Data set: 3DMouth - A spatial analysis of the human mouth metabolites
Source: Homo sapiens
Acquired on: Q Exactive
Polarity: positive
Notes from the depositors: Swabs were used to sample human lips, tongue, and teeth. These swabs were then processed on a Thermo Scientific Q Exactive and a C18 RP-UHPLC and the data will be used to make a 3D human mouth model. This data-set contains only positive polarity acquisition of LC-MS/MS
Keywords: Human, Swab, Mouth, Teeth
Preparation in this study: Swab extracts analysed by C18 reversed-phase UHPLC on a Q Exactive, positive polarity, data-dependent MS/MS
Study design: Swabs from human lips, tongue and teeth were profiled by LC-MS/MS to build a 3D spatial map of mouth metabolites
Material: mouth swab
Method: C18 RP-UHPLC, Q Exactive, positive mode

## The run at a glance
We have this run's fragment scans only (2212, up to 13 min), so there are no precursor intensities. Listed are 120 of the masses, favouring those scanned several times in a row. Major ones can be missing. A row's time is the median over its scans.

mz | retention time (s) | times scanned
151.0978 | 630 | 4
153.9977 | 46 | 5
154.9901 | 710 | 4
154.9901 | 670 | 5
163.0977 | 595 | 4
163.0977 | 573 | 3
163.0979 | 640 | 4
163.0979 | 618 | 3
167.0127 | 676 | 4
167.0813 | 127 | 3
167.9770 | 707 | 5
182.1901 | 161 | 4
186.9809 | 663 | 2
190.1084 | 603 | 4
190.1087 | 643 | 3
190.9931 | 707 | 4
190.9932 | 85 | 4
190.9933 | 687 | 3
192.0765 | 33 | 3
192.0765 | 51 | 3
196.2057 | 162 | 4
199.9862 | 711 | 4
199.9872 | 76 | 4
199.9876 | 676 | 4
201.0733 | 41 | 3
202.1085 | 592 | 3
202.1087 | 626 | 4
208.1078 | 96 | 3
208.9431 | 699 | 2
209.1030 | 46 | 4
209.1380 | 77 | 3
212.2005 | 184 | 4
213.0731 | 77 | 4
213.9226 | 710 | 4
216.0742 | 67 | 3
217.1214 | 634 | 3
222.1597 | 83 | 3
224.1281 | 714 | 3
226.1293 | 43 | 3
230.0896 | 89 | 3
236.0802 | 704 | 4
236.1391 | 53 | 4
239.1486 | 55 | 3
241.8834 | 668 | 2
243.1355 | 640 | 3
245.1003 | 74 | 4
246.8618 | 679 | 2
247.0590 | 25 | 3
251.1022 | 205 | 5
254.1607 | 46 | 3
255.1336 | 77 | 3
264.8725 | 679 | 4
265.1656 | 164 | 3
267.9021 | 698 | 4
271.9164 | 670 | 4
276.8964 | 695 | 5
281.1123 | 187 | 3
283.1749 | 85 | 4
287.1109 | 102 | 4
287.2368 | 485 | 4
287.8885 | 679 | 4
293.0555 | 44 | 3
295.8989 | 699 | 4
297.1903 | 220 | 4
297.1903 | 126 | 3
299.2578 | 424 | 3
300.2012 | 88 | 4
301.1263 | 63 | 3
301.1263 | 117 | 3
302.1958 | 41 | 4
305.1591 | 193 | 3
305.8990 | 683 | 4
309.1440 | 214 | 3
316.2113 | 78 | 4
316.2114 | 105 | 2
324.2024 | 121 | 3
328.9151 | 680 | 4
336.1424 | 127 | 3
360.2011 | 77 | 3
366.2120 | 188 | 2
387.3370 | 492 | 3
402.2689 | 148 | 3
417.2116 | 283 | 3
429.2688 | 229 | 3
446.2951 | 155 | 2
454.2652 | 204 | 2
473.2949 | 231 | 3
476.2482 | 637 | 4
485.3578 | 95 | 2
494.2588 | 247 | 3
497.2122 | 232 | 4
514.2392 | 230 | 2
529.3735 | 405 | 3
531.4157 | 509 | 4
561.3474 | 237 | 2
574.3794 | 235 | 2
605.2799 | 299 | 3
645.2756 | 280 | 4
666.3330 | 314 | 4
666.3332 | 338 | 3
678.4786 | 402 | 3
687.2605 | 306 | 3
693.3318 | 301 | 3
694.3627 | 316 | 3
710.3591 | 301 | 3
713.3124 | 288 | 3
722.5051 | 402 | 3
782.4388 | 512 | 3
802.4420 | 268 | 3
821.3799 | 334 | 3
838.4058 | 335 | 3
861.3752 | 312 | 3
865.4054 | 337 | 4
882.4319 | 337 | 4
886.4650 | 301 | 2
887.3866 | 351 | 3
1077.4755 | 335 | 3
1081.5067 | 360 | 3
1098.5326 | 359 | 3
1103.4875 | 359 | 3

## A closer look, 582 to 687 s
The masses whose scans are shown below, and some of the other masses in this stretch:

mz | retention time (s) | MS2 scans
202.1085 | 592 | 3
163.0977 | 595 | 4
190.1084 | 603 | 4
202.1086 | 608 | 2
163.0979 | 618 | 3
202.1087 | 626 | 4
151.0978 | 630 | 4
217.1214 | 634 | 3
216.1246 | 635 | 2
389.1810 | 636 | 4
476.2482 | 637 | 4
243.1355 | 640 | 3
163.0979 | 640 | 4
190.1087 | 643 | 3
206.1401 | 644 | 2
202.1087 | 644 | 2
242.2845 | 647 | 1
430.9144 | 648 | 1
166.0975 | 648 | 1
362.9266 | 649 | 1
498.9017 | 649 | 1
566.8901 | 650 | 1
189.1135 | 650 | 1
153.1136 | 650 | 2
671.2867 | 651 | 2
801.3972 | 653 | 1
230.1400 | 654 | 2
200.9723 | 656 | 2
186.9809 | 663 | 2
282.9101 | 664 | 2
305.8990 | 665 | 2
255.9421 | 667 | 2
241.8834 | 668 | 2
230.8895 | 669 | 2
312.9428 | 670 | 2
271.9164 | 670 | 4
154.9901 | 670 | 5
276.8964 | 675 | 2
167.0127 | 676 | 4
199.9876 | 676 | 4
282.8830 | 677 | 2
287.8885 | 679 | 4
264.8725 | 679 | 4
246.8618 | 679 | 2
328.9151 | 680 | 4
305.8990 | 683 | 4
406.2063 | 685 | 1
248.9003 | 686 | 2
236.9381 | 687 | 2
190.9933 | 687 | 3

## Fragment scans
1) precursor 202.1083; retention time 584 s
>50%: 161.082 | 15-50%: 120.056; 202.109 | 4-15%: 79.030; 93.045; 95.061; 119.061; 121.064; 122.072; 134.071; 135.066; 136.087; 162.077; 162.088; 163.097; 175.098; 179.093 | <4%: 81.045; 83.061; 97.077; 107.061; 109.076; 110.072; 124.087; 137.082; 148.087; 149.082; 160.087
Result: Composition C10H12N5+; not identified further. Confidence 0.99.
Fragment ions:
  202.109 = C10H12N5+ precursor
  175.098 = C9H11N4+ loss of HCN
  163.097 = C8H11N4+ loss of C2HN
  162.077 = C7H8N5+ loss of C3H4
  161.082 = C8H9N4+ loss of C2H3N
  136.087 = C7H10N3+ loss of C3H2N2
  135.066 = C6H7N4+ loss of C4H5N
  134.071 = C7H8N3+ loss of C3H4N2
  122.072 = C6H8N3+ loss of C4H4N2
  120.056 = C6H6N3+ loss of C4H6N2
  119.061 = C7H7N2+ loss of C3H5N3
  95.061 = C5H7N2+
  93.045 = C5H5N2+
  79.030 = C4H3N2+

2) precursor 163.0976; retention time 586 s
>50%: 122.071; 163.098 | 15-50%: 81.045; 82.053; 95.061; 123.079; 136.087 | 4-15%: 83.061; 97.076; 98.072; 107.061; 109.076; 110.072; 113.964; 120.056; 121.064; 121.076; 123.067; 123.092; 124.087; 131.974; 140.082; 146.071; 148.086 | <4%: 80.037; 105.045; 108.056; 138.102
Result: Composition C8H11N4+; not identified further. Confidence 1.00.
Fragment ions:
  163.098 = C8H11N4+ precursor
  146.071 = C8H8N3+ loss of NH3
  136.087 = C7H10N3+ loss of HCN
  124.087 = C6H10N3+ loss of C2HN
  123.092 = C7H11N2+ loss of CN2
  123.067 = C5H7N4+ loss of C3H4
  122.071 = C6H8N3+ loss of C2H3N
  121.076 = C7H9N2+ loss of CH2N2
  120.056 = C6H6N3+ loss of C2H5N
  110.072 = C5H8N3+ loss of C3H3N
  109.076 = C6H9N2+ loss of C2H2N2
  107.061 = C6H7N2+ loss of C2H4N2
  98.072 = C4H8N3+ loss of C4H3N
  97.076 = C5H9N2+ loss of C3H2N2
  95.061 = C5H7N2+ loss of C3H4N2
  83.061 = C4H7N2+ loss of C4H4N2
  81.045 = C4H5N2+ loss of C4H6N2

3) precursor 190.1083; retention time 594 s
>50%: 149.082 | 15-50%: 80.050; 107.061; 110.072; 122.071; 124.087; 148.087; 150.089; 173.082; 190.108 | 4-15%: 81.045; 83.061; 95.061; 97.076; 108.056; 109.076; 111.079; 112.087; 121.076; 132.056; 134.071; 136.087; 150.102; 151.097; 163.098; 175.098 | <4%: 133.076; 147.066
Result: Composition C9H12N5+; not identified further. Confidence 0.97.
Fragment ions:
  190.108 = C9H12N5+ precursor
  173.082 = C9H9N4+ loss of NH3
  163.098 = C8H11N4+ loss of HCN
  151.097 = C7H11N4+ loss of C2HN
  150.102 = C8H12N3+ loss of CN2
  149.082 = C7H9N4+ loss of C2H3N
  148.087 = C8H10N3+ loss of CH2N2
  136.087 = C7H10N3+ loss of C2H2N2
  134.071 = C7H8N3+ loss of C2H4N2
  132.056 = C7H6N3+ loss of C2H6N2
  124.087 = C6H10N3+ loss of C3H2N2
  122.071 = C6H8N3+ loss of C3H4N2
  121.076 = C7H9N2+ loss of C2H3N3
  112.087 = C5H10N3+ loss of C4H2N2
  110.072 = C5H8N3+ loss of C4H4N2
  109.076 = C6H9N2+ loss of C3H3N3
  108.056 = C5H6N3+ loss of C4H6N2
  107.061 = C6H7N2+ loss of C3H5N3
  97.076 = C5H9N2+ loss of C4H3N3
  95.061 = C5H7N2+ loss of C4H5N3
  83.061 = C4H7N2+
  81.045 = C4H5N2+
  80.050 = C5H6N+

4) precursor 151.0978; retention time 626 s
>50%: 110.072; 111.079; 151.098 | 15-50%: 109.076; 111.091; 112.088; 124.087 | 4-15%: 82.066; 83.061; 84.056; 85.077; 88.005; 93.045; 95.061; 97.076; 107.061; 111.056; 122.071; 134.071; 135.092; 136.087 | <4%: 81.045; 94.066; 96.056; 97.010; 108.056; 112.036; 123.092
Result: Composition C7H11N4+; not identified further. Confidence 0.99.
Fragment ions:
  151.098 = C7H11N4+ precursor
  134.071 = C7H8N3+ loss of NH3
  124.087 = C6H10N3+ loss of HCN
  122.071 = C6H8N3+ loss of CH3N
  112.088 = C5H10N3+ loss of C2HN
  111.091 = C6H11N2+ loss of CN2
  110.072 = C5H8N3+ loss of C2H3N
  109.076 = C6H9N2+ loss of CH2N2
  107.061 = C6H7N2+ loss of CH4N2
  97.076 = C5H9N2+ loss of C2H2N2
  95.061 = C5H7N2+ loss of C2H4N2
  93.045 = C5H5N2+ loss of C2H6N2
  85.077 = C4H9N2+ loss of C3H2N2
  84.056 = C3H6N3+ loss of C4H5N
  83.061 = C4H7N2+ loss of C3H4N2
  82.066 = C5H8N+ loss of C2H3N3

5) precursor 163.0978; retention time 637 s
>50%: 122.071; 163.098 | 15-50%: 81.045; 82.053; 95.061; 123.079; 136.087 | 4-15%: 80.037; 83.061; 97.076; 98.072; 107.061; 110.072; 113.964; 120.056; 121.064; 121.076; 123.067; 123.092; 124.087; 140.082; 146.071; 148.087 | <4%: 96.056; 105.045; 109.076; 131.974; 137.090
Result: Composition C8H11N4+; not identified further. Confidence 1.00.
Fragment ions:
  163.098 = C8H11N4+ precursor
  146.071 = C8H8N3+ loss of NH3
  136.087 = C7H10N3+ loss of HCN
  124.087 = C6H10N3+ loss of C2HN
  123.092 = C7H11N2+ loss of CN2
  123.067 = C5H7N4+ loss of C3H4
  122.071 = C6H8N3+ loss of C2H3N
  121.076 = C7H9N2+ loss of CH2N2
  120.056 = C6H6N3+ loss of C2H5N
  110.072 = C5H8N3+ loss of C3H3N
  109.076 = C6H9N2+ loss of C2H2N2
  107.061 = C6H7N2+ loss of C2H4N2
  98.072 = C4H8N3+ loss of C4H3N
  97.076 = C5H9N2+ loss of C3H2N2
  95.061 = C5H7N2+ loss of C3H4N2
  83.061 = C4H7N2+ loss of C4H4N2
  81.045 = C4H5N2+ loss of C4H6N2

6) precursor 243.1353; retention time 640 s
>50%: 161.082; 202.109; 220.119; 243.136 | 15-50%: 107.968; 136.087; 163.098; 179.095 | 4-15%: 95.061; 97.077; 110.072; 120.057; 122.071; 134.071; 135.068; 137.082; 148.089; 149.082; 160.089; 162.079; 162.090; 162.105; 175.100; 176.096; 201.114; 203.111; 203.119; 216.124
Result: Composition C12H15N6+; not identified further. Another ion of the same compound would help confirm this. Confidence 0.97.
Fragment ions:
  243.136 = C12H15N6+ precursor
  216.124 = C11H14N5+ loss of HCN
  202.109 = C10H12N5+ loss of C2H3N
  201.114 = C11H13N4+ loss of CH2N2
  163.098 = C8H11N4+ loss of C4H4N2
  162.079 = C7H8N5+ loss of C5H7N
  161.082 = C8H9N4+ loss of C4H6N2
  149.082 = C7H9N4+ loss of C5H6N2
  148.089 = C8H10N3+ loss of C4H5N3
  137.082 = C6H9N4+
  136.087 = C7H10N3+
  135.068 = C6H7N4+
  134.071 = C7H8N3+
  122.071 = C6H8N3+
  120.057 = C6H6N3+
  110.072 = C5H8N3+
  97.077 = C5H9N2+
  95.061 = C5H7N2+

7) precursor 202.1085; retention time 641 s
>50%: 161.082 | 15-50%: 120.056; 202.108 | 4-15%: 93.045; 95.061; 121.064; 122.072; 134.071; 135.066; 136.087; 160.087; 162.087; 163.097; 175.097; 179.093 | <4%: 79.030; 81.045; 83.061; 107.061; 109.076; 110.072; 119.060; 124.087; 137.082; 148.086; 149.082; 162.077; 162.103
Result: Composition C10H12N5+; not identified further. Confidence 0.99.
Fragment ions:
  202.108 = C10H12N5+ precursor
  175.097 = C9H11N4+ loss of HCN
  163.097 = C8H11N4+ loss of C2HN
  161.082 = C8H9N4+ loss of C2H3N
  160.087 = C9H10N3+ loss of CH2N2
  136.087 = C7H10N3+ loss of C3H2N2
  135.066 = C6H7N4+ loss of C4H5N
  134.071 = C7H8N3+ loss of C3H4N2
  122.072 = C6H8N3+ loss of C4H4N2
  120.056 = C6H6N3+ loss of C4H6N2
  95.061 = C5H7N2+
  93.045 = C5H5N2+

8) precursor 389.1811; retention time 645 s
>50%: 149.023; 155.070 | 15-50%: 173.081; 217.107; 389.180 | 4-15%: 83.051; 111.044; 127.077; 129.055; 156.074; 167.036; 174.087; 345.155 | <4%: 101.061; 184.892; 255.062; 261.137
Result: [M+H]+ of C18H28O9; best candidate, uncertain: 1,4,7,14,17-pentaoxacyclotricosane-8,13,18,23-tetrone, O=C1CCCCC(=O)OCCOC(=O)CCCCC(=O)OCCOCCO1. Confidence 0.65.
Fragment ions:
  389.180 = C18H29O9+ precursor
  345.155 = C16H25O8+ loss of C2H4O
  217.107 = C10H17O5+
  173.081 = C8H13O4+
  149.023 = C8H5O3+
  129.055 = C6H9O3+
  127.077 = C7H11O2+
  111.044 = C6H7O2+
  83.051 = C5H7O+
Possible structures for C18H28O9 [M+H]+ (probability):
  1,4,7,14,17-pentaoxacyclotricosane-8,13,18,23-tetrone, O=C1CCCCC(=O)OCCOC(=O)CCCCC(=O)OCCOCCO1 0.65
  other 0.35

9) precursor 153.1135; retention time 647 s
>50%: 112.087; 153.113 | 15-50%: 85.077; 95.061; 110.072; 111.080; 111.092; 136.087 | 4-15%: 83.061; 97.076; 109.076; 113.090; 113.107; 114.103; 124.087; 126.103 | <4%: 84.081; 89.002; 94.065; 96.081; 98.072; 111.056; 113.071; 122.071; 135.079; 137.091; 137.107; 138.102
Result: Composition C7H13N4+; not identified further. Confidence 1.00.
Fragment ions:
  153.113 = C7H13N4+ precursor
  136.087 = C7H10N3+ loss of NH3
  126.103 = C6H12N3+ loss of HCN
  124.087 = C6H10N3+ loss of CH3N
  114.103 = C5H12N3+ loss of C2HN
  113.107 = C6H13N2+ loss of CN2
  112.087 = C5H10N3+ loss of C2H3N
  111.092 = C6H11N2+ loss of CH2N2
  110.072 = C5H8N3+ loss of C2H5N
  109.076 = C6H9N2+ loss of CH4N2
  97.076 = C5H9N2+ loss of C2H4N2
  95.061 = C5H7N2+ loss of C2H6N2
  85.077 = C4H9N2+ loss of C3H4N2
  83.061 = C4H7N2+ loss of C3H6N2

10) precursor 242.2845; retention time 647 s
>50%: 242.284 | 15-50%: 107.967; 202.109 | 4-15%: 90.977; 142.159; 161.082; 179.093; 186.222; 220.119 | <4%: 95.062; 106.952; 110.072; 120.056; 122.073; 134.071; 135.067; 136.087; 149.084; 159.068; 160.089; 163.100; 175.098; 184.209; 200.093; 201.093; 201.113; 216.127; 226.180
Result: Ion formula probably C16H36N+.

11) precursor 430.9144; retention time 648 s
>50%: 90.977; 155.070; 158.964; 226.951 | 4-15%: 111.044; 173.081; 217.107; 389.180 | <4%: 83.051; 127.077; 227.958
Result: Likely salt cluster ion. Confidence 0.80.

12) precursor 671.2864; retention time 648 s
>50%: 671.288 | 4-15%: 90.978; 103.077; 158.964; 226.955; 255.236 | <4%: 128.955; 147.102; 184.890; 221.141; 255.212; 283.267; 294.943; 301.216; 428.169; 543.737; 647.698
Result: Ion formula probably C30H48NaO15+. Another ion of the same compound would help confirm this.

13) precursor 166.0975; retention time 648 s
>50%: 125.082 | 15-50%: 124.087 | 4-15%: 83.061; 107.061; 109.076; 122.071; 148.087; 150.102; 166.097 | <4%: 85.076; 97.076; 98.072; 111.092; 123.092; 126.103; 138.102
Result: Formula only (level 4): ion C8H12N3O+; adduct uncertain.
Fragment ions:
  166.097 = C8H12N3O+ precursor
  148.087 = C8H10N3+ loss of H2O
  124.087 = C6H10N3+ loss of C2H2O
  122.071 = C6H8N3+ loss of C2H4O
  109.076 = C6H9N2+ loss of C2H3NO
  107.061 = C6H7N2+ loss of C2H5NO
  83.061 = C4H7N2+ loss of C4H5NO

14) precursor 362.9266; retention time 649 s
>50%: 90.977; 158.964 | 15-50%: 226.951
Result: Likely salt cluster ion. Confidence 0.80.

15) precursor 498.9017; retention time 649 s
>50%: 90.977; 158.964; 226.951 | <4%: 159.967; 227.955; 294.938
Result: Likely salt cluster ion. Confidence 0.96.

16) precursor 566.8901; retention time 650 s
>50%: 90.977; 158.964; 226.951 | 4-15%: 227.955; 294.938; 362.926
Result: Likely salt cluster ion. Confidence 0.80.

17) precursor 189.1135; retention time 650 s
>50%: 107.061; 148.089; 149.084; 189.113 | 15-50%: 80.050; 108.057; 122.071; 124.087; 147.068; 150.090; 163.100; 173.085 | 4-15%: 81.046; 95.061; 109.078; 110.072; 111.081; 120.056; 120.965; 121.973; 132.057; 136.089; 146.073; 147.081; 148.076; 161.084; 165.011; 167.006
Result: Ion formula probably C10H13N4+. Confidence 0.88.
Fragment ions:
  189.113 = C10H13N4+ precursor
  149.084 = C7H9N4+ loss of C3H4
  148.089 = C8H10N3+ loss of C2H3N
  147.068 = C7H7N4+ loss of C3H6
  146.073 = C8H8N3+ loss of C2H5N
  136.089 = C7H10N3+ loss of C3H3N
  132.057 = C7H6N3+ loss of C3H7N
  124.087 = C6H10N3+ loss of C4H3N
  122.071 = C6H8N3+ loss of C4H5N
  120.056 = C6H6N3+ loss of C4H7N
  110.072 = C5H8N3+ loss of C5H5N
  109.078 = C6H9N2+ loss of C4H4N2
  108.057 = C5H6N3+ loss of C5H7N
  107.061 = C6H7N2+ loss of C4H6N2
  95.061 = C5H7N2+ loss of C5H6N2
  81.046 = C4H5N2+
  80.050 = C5H6N+

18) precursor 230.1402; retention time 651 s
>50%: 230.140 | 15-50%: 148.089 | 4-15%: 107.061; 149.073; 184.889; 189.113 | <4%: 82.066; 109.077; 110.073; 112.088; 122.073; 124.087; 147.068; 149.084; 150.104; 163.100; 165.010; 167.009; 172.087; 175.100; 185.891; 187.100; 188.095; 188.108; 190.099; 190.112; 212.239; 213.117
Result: Composition C12H16N5+; not identified further. Confidence 0.94.
Fragment ions:
  230.140 = C12H16N5+ precursor
  189.113 = C10H13N4+ loss of C2H3N
  188.095 = C9H10N5+ loss of C3H6
  187.100 = C10H11N4+ loss of C2H5N
  175.100 = C9H11N4+ loss of C3H5N
  172.087 = C10H10N3+ loss of C2H6N2
  149.084 = C7H9N4+ loss of C5H7N
  148.089 = C8H10N3+ loss of C4H6N2
  147.068 = C7H7N4+ loss of C5H9N
  124.087 = C6H10N3+
  122.073 = C6H8N3+
  112.088 = C5H10N3+
  110.073 = C5H8N3+
  109.077 = C6H9N2+
  107.061 = C6H7N2+
  82.066 = C5H8N+

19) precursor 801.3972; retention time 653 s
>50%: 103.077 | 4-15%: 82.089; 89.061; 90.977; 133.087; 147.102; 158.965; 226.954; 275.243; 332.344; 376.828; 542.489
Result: Low-mass fragments fit 103.077 C5H11O2+, 89.061 C4H9O2+.

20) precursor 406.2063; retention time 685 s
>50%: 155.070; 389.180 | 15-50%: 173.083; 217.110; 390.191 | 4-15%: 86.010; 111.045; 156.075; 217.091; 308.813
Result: Composition C18H32NO9+; not identified further. Confidence 0.99.
Fragment ions:
  389.180 = C18H29O9+ loss of NH3
  111.045 = C6H7O2+

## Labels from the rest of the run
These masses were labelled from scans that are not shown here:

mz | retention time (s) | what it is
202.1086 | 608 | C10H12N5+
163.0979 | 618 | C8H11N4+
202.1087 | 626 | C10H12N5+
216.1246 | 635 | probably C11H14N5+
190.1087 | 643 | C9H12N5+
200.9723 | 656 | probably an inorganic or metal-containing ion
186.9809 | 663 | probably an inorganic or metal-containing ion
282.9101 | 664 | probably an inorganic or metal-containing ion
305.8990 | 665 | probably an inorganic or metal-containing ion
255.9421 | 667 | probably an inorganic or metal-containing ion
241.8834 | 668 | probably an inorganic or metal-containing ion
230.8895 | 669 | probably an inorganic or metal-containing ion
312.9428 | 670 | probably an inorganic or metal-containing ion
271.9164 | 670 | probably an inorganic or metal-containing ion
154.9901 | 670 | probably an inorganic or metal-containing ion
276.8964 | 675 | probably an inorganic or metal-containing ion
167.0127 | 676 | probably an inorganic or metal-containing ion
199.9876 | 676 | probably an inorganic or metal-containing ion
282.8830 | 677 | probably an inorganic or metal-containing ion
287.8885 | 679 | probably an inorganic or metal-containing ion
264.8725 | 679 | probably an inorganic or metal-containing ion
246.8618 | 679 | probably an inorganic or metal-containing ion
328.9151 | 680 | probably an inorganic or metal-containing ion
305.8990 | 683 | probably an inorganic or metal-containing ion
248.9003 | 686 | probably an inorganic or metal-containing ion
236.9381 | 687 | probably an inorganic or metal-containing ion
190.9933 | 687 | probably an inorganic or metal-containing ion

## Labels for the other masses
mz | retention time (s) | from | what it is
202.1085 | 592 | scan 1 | C10H12N5+
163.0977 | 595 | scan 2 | C8H11N4+
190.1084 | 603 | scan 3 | C9H12N5+
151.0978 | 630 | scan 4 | C7H11N4+
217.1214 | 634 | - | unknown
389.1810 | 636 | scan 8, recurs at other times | tentatively 1,4,7,14,17-pentaoxacyclotricosane-8,13,18,23-tetrone, C18H28O9 [M+H]+, usually a lab contaminant (perhaps background, or a peak's tail)
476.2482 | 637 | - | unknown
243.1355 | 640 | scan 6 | probably C12H15N6+
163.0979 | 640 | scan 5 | C8H11N4+
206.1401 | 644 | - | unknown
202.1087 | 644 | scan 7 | C10H12N5+
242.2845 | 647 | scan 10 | tentatively C16H36N+
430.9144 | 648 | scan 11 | probably a salt cluster ion
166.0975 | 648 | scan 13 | C8H12N3O+
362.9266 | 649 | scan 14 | probably a salt cluster ion
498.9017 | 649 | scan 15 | probably a salt cluster ion
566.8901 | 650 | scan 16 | probably a salt cluster ion
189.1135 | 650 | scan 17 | tentatively C10H13N4+
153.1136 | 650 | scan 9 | C7H13N4+
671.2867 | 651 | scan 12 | tentatively C30H48NaO15+
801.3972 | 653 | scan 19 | unknown
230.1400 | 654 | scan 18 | C12H16N5+
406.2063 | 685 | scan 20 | C18H32NO9+